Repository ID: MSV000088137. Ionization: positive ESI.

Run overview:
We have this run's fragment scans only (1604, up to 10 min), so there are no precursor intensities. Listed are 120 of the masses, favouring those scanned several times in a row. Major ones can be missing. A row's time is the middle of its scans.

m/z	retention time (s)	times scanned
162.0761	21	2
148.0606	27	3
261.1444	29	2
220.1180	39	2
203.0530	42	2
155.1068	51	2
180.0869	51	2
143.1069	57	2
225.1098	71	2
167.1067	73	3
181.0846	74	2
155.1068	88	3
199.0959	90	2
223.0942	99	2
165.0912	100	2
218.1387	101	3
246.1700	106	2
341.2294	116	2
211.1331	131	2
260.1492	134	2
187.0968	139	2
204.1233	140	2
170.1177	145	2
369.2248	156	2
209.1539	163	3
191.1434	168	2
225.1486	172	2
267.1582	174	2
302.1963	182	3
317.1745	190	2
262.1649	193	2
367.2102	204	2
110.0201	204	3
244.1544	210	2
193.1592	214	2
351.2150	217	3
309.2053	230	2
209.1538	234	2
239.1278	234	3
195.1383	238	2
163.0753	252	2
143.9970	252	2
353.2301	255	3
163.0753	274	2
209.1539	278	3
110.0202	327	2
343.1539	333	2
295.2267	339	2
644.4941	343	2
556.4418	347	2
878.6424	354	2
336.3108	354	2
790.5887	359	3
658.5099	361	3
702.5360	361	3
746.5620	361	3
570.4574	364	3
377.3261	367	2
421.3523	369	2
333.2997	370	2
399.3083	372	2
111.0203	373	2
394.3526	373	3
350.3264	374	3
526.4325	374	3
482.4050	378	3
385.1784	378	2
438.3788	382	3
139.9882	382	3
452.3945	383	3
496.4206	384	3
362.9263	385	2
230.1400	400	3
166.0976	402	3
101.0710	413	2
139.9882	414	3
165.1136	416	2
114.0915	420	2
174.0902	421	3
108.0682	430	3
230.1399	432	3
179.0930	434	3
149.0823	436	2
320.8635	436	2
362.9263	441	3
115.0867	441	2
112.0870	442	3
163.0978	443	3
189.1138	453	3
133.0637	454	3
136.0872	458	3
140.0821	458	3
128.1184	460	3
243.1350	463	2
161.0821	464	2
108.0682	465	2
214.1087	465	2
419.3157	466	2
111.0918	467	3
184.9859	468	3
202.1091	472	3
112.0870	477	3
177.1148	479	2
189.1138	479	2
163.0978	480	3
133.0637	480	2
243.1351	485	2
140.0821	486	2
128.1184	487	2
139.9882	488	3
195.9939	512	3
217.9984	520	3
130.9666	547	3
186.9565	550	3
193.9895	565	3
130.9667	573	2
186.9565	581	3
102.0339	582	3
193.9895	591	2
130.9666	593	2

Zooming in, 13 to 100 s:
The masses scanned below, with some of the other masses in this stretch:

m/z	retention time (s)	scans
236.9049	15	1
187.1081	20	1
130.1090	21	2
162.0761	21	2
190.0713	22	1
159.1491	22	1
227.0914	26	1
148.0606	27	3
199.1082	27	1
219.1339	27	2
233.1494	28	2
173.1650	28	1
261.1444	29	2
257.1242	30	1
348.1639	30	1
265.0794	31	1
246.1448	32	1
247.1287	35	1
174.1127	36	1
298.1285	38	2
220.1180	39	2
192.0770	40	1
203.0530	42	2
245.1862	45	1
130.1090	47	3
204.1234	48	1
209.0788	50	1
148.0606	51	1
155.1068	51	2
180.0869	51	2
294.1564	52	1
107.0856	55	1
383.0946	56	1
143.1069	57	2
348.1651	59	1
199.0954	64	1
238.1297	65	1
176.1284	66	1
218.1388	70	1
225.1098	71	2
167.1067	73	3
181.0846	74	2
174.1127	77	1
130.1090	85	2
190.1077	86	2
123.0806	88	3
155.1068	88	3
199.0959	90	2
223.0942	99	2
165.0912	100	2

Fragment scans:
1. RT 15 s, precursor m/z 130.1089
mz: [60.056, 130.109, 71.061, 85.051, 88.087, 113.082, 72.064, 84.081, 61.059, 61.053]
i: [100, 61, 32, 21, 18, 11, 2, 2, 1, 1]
Ion formula C4H12N5+; adduct and structure open. Estimated probability 1.00. Likely class: Organonitrogen compounds.
Peaks:
- 71.061: C3H7N2+
- 88.087: C3H10N3+
- 113.082: C4H9N4+
- 130.109: C4H12N5+ (precursor)

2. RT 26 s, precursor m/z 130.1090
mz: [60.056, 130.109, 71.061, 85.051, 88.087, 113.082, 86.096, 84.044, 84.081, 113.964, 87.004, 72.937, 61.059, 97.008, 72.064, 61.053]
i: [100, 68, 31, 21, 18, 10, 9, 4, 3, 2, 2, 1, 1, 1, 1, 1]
Ion formula C4H12N5+; adduct and structure open. Estimated probability 1.00.
Peaks:
- 71.061: C3H7N2+
- 88.087: C3H10N3+
- 113.082: C4H9N4+
- 130.109: C4H12N5+ (precursor)

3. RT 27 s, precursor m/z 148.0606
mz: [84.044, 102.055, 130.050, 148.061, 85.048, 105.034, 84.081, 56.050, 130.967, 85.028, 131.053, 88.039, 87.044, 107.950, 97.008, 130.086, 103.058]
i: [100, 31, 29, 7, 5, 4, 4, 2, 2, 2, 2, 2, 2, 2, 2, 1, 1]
[M+H]+ of glutamic acid (C5H9NO4); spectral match. NC(CCC(=O)O)C(=O)O. Compound class: Organic acids and derivatives > Carboxylic acids and derivatives.
Peaks:
- 56.050: C3H6N+
- 84.044: C4H6NO+
- 85.028: C4H5O2+
- 102.055: C4H8NO2+
- 130.050: C5H8NO3+
- 148.061: C5H10NO4+ (precursor)

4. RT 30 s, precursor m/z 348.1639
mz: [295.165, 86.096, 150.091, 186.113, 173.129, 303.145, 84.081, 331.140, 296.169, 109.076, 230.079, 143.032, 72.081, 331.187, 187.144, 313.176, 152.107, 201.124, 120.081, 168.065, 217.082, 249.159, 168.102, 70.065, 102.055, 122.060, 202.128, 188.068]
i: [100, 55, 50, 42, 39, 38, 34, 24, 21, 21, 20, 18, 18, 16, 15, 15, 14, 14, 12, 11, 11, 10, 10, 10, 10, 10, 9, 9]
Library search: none. Formula candidates: C14H23N5NaO4+ 0.08. By mass alone: 173.129 C8H17N2O2+, 152.107 C9H14NO+, 150.091 C9H12NO+, 122.060 C7H8NO+, 120.081 C8H10N+, 109.076 C6H9N2+, 102.055 C4H8NO2+, 86.096 C5H12N+, 84.081 C5H10N+, 72.081 C4H10N+, 70.065 C4H8N+. Often a marker: 86.096 (leucine or isoleucine immonium), 84.081 (lysine or pipecolate immonium); isomers are possible.

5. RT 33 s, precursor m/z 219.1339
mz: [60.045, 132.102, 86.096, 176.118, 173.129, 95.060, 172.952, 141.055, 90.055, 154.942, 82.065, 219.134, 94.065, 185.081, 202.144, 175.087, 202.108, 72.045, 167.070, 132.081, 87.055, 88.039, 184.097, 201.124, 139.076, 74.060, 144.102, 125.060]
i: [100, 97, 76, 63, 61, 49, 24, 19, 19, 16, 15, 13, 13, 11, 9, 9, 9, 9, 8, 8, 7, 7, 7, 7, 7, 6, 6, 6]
Tentative: Serylleucine (C9H18N2O4, [M+H]+), CC(C)CC(NC(=O)C(N)CO)C(=O)O, or a close isomer. Alternative with the same formula: Ser-Ile (CCC(C)C(NC(=O)C(N)CO)C(=O)O). Belongs to Organic acids and derivatives > Carboxylic acids and derivatives.
Peaks:
- 60.045: C2H6NO+
- 86.096: C5H12N+
- 87.055: C3H7N2O+
- 90.055: C3H8NO2+
- 132.102: C6H14NO2+
- 173.129: C8H17N2O2+
- 184.097: C9H14NO3+
- 201.124: C9H17N2O3+
- 202.108: C9H16NO4+
- 219.134: C9H19N2O4+ (precursor)

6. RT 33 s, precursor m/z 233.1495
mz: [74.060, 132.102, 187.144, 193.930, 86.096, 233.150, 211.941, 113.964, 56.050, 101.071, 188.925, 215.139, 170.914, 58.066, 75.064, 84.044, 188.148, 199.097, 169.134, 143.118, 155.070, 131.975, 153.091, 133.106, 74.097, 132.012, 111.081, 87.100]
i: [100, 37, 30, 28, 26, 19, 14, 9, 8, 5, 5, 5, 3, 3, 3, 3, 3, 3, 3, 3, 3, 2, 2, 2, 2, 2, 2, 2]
Ion C10H21N2O4+, likely [M+H]+ of C10H20N2O4; structure open. Estimated probability 0.97. Likely class: Carboxylic acids and derivatives.
Peaks:
- 56.050: C3H6N+
- 74.060: C3H8NO+
- 86.096: C5H12N+
- 101.071: C4H9N2O+
- 132.102: C6H14NO2+
- 187.144: C9H19N2O2+
- 215.139: C10H19N2O3+
- 233.150: C10H21N2O4+ (precursor)
Structure candidates for C10H20N2O4 [M+H]+, most likely first:
- Thr-Ile, CCC(C)C(NC(=O)C(N)C(C)O)C(=O)O 7%
- Threonylleucine, CC(C)CC(NC(=O)C(N)C(C)O)C(=O)O 6%
- not listed 87%

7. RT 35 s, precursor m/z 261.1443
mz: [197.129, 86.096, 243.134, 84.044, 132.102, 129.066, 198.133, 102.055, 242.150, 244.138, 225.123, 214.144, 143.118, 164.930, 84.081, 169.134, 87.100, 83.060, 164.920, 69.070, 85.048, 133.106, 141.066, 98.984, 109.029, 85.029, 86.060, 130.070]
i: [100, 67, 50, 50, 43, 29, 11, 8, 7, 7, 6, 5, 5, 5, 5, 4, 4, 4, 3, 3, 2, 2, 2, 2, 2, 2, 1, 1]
Ion C11H21N2O5+, likely [M+H]+ of C11H20N2O5; structure open. Estimated probability 0.98.
Peaks:
- 84.044: C4H6NO+
- 84.081: C5H10N+
- 86.096: C5H12N+
- 102.055: C4H8NO2+
- 129.066: C5H9N2O2+
- 132.102: C6H14NO2+
- 143.118: C7H15N2O+
- 197.129: C10H17N2O2+
- 225.123: C11H17N2O3+
- 243.134: C11H19N2O4+
Structure candidates for C11H20N2O5 [M+H]+, most likely first:
- glutamylisoleucine, CCC(C)C(NC(=O)C(N)CCC(=O)O)C(=O)O 43%
- Glu-Leu, CC(C)CC(NC(=O)C(N)CCC(=O)O)C(=O)O 3%
- gamma-Glu-Ile, CCC(C)C(NC(=O)CCC(N)C(=O)O)C(=O)O 3%
- not listed 51%

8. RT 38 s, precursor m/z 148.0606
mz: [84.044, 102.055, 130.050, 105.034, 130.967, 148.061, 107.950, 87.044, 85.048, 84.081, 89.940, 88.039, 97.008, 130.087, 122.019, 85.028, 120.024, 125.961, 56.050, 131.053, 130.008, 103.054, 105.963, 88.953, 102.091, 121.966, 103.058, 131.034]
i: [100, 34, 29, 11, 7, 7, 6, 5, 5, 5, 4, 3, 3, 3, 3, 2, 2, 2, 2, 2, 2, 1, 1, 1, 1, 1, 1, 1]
C5H9NO4, [M+H]+: glutamic acid or an isomer (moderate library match). NC(CCC(=O)O)C(=O)O.
Peaks:
- 56.050: C3H6N+
- 84.044: C4H6NO+
- 85.028: C4H5O2+
- 102.055: C4H8NO2+
- 130.050: C5H8NO3+
- 148.061: C5H10NO4+ (precursor)

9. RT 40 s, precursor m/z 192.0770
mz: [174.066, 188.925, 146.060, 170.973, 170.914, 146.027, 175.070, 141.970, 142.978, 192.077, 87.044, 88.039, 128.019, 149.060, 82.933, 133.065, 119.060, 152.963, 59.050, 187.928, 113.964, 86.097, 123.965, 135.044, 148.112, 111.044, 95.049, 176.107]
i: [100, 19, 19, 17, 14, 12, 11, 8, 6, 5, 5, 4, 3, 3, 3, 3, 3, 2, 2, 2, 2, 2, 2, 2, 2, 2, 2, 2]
Ion formula probably C9H10N3O2+. Estimated probability 0.51.
Peaks:
- 87.044: C4H7O2+
- 174.066: C9H8N3O+
- 192.077: C9H10N3O2+ (precursor)

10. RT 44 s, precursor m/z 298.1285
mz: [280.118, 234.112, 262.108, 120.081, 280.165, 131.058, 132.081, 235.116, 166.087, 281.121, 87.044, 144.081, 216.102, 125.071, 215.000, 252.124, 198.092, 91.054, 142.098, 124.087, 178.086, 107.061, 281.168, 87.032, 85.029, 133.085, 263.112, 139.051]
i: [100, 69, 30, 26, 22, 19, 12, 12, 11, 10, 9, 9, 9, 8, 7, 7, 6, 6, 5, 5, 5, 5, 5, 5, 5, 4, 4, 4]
Ion C14H20NO6+, likely [M+H]+ of C14H19NO6; structure open. Estimated probability 0.94. Likely class: Carboxylic acids and derivatives.
Peaks:
- 85.029: C4H5O2+
- 87.044: C4H7O2+
- 91.054: C7H7+
- 120.081: C8H10N+
- 132.081: C9H10N+
- 144.081: C10H10N+
- 166.087: C9H12NO2+
- 178.086: C10H12NO2+
- 198.092: C13H12NO+
- 216.102: C13H14NO2+
- 234.112: C13H16NO3+
- 252.124: C13H18NO4+
- 262.108: C14H16NO4+
- 280.118: C14H18NO5+
Structure candidates for C14H19NO6 [M+H]+, most likely first:
- O=C(O)C(Cc1ccccc1)NCC1(O)OCC(O)C1O 24%
- O=C(O)C(Cc1ccccc1)NCC(=O)C(O)C(O)CO 19%
- not listed 57%

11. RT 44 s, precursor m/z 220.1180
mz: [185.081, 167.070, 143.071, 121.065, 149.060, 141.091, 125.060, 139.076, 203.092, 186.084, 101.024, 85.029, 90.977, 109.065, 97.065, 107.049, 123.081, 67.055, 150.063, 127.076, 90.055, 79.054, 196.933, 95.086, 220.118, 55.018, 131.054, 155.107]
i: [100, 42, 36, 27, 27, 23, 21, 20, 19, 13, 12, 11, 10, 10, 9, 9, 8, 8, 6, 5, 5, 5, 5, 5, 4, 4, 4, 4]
Ion C9H18NO5+, likely [M+NH4]+ of C9H14O5; structure open. Estimated probability 0.99.
Peaks:
- 67.055: C5H7+
- 79.054: C6H7+
- 85.029: C4H5O2+
- 95.086: C7H11+
- 97.065: C6H9O+
- 101.024: C4H5O3+
- 107.049: C7H7O+
- 109.065: C7H9O+
- 121.065: C8H9O+
- 123.081: C8H11O+
- 125.060: C7H9O2+
- 127.076: C7H11O2+
- 139.076: C8H11O2+
- 141.091: C8H13O2+
- 143.071: C7H11O3+
- 149.060: C9H9O2+
- 167.070: C9H11O3+
- 185.081: C9H13O4+
- 203.092: C9H15O5+
- 220.118: C9H18NO5+ (precursor)
Structure candidates for C9H14O5 [M+NH4]+, most likely first:
- 3-hydroxy-4-(6-oxooxan-2-yl)butanoic acid, O=C(O)CC(O)CC1CCCC(=O)O1 4%
- 4-oxononanedioic acid, O=C(O)CCCCC(=O)CCC(=O)O 4%
- O=C(O)CCC1CCC(CC(=O)O)O1 (in silico) 3%
- not listed 89%

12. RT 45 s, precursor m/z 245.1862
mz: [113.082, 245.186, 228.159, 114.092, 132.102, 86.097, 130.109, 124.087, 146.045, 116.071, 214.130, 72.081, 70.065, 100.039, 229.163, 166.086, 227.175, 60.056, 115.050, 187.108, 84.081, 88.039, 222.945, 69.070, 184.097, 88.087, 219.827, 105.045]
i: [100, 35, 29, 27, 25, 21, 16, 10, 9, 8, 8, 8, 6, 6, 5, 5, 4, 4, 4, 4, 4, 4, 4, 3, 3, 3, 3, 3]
Ion C12H25N2O3+, likely [M+H]+ of C12H24N2O3; structure open.

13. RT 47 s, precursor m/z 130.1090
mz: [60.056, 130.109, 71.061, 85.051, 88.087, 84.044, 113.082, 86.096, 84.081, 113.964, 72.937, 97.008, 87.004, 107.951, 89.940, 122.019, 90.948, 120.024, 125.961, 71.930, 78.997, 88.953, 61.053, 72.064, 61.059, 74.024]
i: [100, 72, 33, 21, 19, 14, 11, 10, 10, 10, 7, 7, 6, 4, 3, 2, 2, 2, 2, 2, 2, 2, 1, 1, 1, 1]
Ion C4H12N5+, likely [M+H]+ of C4H11N5; structure open. Estimated probability 0.98. Likely class: Organonitrogen compounds.
Peaks:
- 71.061: C3H7N2+
- 88.087: C3H10N3+
- 113.082: C4H9N4+
- 130.109: C4H12N5+ (precursor)

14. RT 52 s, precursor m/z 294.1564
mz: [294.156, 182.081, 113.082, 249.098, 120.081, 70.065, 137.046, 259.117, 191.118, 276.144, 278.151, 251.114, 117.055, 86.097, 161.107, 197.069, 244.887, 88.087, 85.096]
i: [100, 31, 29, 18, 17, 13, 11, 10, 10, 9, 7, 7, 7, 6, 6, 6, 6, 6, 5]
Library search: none. Formula candidates: C13H20N5O3+ 0.80. If right, neutral C13H19N5O3, [M+H]+. If C13H20N5O3+: peaks explained: 251.114 C11H15N4O3+, 249.098 C11H13N4O3+, 191.118 C11H15N2O+, 182.081 C9H12NO3+, 161.107 C10H13N2+, 137.046 C5H5N4O+, 120.081 C8H10N+, 117.055 C5H9O3+, 113.082 C4H9N4+, 88.087 C3H10N3+, 86.097 C5H12N+, 70.065 C4H8N+. Precursor loses C2H7N to 249.098.

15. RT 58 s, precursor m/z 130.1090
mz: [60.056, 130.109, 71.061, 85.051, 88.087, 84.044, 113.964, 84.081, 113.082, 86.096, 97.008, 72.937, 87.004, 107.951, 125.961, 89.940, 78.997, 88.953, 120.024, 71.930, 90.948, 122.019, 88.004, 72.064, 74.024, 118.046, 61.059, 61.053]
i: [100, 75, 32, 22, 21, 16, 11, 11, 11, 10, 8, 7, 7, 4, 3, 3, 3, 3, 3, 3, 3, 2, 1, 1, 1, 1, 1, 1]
Ion C4H12N5+, likely [M+H]+ of C4H11N5; structure open. Estimated probability 0.98. Likely class: Organonitrogen compounds.
Peaks:
- 71.061: C3H7N2+
- 88.087: C3H10N3+
- 113.082: C4H9N4+
- 130.109: C4H12N5+ (precursor)

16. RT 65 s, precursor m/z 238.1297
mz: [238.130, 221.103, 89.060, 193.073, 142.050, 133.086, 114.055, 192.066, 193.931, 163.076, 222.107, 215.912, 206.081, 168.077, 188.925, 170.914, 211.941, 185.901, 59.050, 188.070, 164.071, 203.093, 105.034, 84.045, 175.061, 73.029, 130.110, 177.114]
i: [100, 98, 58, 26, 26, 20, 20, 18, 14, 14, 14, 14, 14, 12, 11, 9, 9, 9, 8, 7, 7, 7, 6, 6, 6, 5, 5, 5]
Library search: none. Formula candidates: C10H16N5O2+ 0.74. If C10H16N5O2+: fragments: 221.103 C10H13N4O2+, 203.093 C10H11N4O+, 193.073 C8H9N4O2+, 175.061 C8H7N4O+, 168.077 C7H10N3O2+, 114.055 C5H8NO2+, 105.034 C7H5O+, 84.045 C4H6NO+, 73.029 C3H5O2+, 59.050 C3H7O+. Precursor loses NH3 to 221.103, C2H7N to 193.073.

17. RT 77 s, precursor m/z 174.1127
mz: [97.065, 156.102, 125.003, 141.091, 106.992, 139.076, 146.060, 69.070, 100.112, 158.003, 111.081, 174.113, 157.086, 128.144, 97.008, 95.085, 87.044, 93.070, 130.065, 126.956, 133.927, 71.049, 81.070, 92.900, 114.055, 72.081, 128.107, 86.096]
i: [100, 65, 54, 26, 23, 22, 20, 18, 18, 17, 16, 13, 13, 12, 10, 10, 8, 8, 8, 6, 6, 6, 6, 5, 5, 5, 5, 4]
Ion formula C8H16NO3+; adduct and structure open. Estimated probability 1.00.
Peaks:
- 69.070: C5H9+
- 71.049: C4H7O+
- 72.081: C4H10N+
- 81.070: C6H9+
- 86.096: C5H12N+
- 87.044: C4H7O2+
- 93.070: C7H9+
- 95.085: C7H11+
- 97.065: C6H9O+
- 100.112: C6H14N+
- 111.081: C7H11O+
- 114.055: C5H8NO2+
- 128.107: C7H14NO+
- 139.076: C8H11O2+
- 156.102: C8H14NO2+
- 157.086: C8H13O3+
- 174.113: C8H16NO3+ (precursor)

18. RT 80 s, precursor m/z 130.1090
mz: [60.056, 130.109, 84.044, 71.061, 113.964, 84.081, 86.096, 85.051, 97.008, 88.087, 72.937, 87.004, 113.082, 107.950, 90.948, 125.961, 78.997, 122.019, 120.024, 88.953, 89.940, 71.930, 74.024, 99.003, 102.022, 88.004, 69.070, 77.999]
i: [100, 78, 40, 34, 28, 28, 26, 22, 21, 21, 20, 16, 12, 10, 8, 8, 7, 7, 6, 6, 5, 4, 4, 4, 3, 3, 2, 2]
Ion C4H12N5+, likely [M+H]+ of C4H11N5; structure open. Estimated probability 0.99. Likely class: Organonitrogen compounds.
Peaks:
- 71.061: C3H7N2+
- 88.087: C3H10N3+
- 113.082: C4H9N4+
- 130.109: C4H12N5+ (precursor)

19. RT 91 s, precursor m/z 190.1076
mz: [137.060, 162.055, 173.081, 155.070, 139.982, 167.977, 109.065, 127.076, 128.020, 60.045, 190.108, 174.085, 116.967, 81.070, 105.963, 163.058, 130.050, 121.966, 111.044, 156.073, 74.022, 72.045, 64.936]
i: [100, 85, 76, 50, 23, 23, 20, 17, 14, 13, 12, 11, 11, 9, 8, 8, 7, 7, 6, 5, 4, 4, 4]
Ion C8H16NO4+, likely [M+NH4]+ of C8H12O4; structure open. Estimated probability 0.91.
Peaks:
- 81.070: C6H9+
- 109.065: C7H9O+
- 111.044: C6H7O2+
- 127.076: C7H11O2+
- 137.060: C8H9O2+
- 155.070: C8H11O3+
- 173.081: C8H13O4+
- 190.108: C8H16NO4+ (precursor)

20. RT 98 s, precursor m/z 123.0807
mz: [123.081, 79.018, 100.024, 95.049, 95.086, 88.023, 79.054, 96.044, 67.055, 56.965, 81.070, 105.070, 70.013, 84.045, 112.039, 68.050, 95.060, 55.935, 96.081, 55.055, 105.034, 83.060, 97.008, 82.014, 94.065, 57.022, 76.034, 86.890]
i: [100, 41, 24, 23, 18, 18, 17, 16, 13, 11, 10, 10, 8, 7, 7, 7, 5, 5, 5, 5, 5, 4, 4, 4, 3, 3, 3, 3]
Ion C8H11O+, likely [M+H]+ of C8H10O; structure open. Estimated probability 0.92.
Peaks:
- 55.055: C4H7+
- 67.055: C5H7+
- 79.018: C5H3O+
- 79.054: C6H7+
- 81.070: C6H9+
- 95.049: C6H7O+
- 95.086: C7H11+
- 105.070: C8H9+
- 123.081: C8H11O+ (precursor)

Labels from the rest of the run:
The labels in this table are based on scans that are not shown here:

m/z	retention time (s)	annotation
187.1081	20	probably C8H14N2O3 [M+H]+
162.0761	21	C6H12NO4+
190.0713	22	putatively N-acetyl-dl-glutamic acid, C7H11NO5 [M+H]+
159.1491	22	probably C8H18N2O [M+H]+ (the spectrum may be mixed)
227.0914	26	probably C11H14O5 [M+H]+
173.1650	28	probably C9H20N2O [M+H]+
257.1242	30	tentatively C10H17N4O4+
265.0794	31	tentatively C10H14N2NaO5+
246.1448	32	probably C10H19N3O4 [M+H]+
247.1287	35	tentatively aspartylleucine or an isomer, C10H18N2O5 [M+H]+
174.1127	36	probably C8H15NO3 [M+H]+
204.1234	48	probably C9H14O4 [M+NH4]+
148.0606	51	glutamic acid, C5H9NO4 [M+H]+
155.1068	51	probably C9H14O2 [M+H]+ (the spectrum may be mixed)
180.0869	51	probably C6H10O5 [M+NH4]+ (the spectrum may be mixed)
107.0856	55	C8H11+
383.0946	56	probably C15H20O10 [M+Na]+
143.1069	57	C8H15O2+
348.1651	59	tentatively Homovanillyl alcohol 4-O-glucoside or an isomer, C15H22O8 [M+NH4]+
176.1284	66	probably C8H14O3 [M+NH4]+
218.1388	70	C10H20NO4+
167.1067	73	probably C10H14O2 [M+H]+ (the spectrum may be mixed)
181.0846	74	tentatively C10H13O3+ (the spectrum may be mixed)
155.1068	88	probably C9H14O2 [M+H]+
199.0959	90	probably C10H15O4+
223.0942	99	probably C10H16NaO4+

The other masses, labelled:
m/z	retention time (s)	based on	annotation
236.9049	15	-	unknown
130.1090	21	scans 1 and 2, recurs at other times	C4H12N5+ (perhaps background, or a peak's tail)
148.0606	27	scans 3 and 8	putatively glutamic acid, C5H9NO4 [M+H]+
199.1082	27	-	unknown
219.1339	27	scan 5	tentatively Serylleucine or an isomer, C9H18N2O4 [M+H]+
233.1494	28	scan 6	probably C10H20N2O4 [M+H]+
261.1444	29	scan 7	probably C11H20N2O5 [M+H]+
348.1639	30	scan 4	unknown
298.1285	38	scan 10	probably C14H19NO6 [M+H]+
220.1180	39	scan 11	probably C9H14O5 [M+NH4]+
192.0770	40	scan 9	tentatively C9H10N3O2+
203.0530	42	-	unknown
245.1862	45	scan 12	probably C12H24N2O3 [M+H]+
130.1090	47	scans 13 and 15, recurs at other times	probably C4H11N5 [M+H]+ (perhaps background, or a peak's tail)
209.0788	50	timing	probably [M+Na]+ of the molecule that gives 204.1234 (C9H14O4)
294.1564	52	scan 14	unknown
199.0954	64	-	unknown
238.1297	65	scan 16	unknown
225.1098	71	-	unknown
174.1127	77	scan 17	C8H16NO3+
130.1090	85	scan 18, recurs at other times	probably C4H11N5 [M+H]+ (perhaps background, or a peak's tail)
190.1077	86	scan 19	probably C8H12O4 [M+NH4]+
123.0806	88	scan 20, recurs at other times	probably C8H10O [M+H]+ (perhaps background, or a peak's tail)
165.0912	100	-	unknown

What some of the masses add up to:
- At 48 s, 2 masses probably come from one molecule, C9H14O4: 204.1234 [M+NH4]+ and 209.0788 [M+Na]+.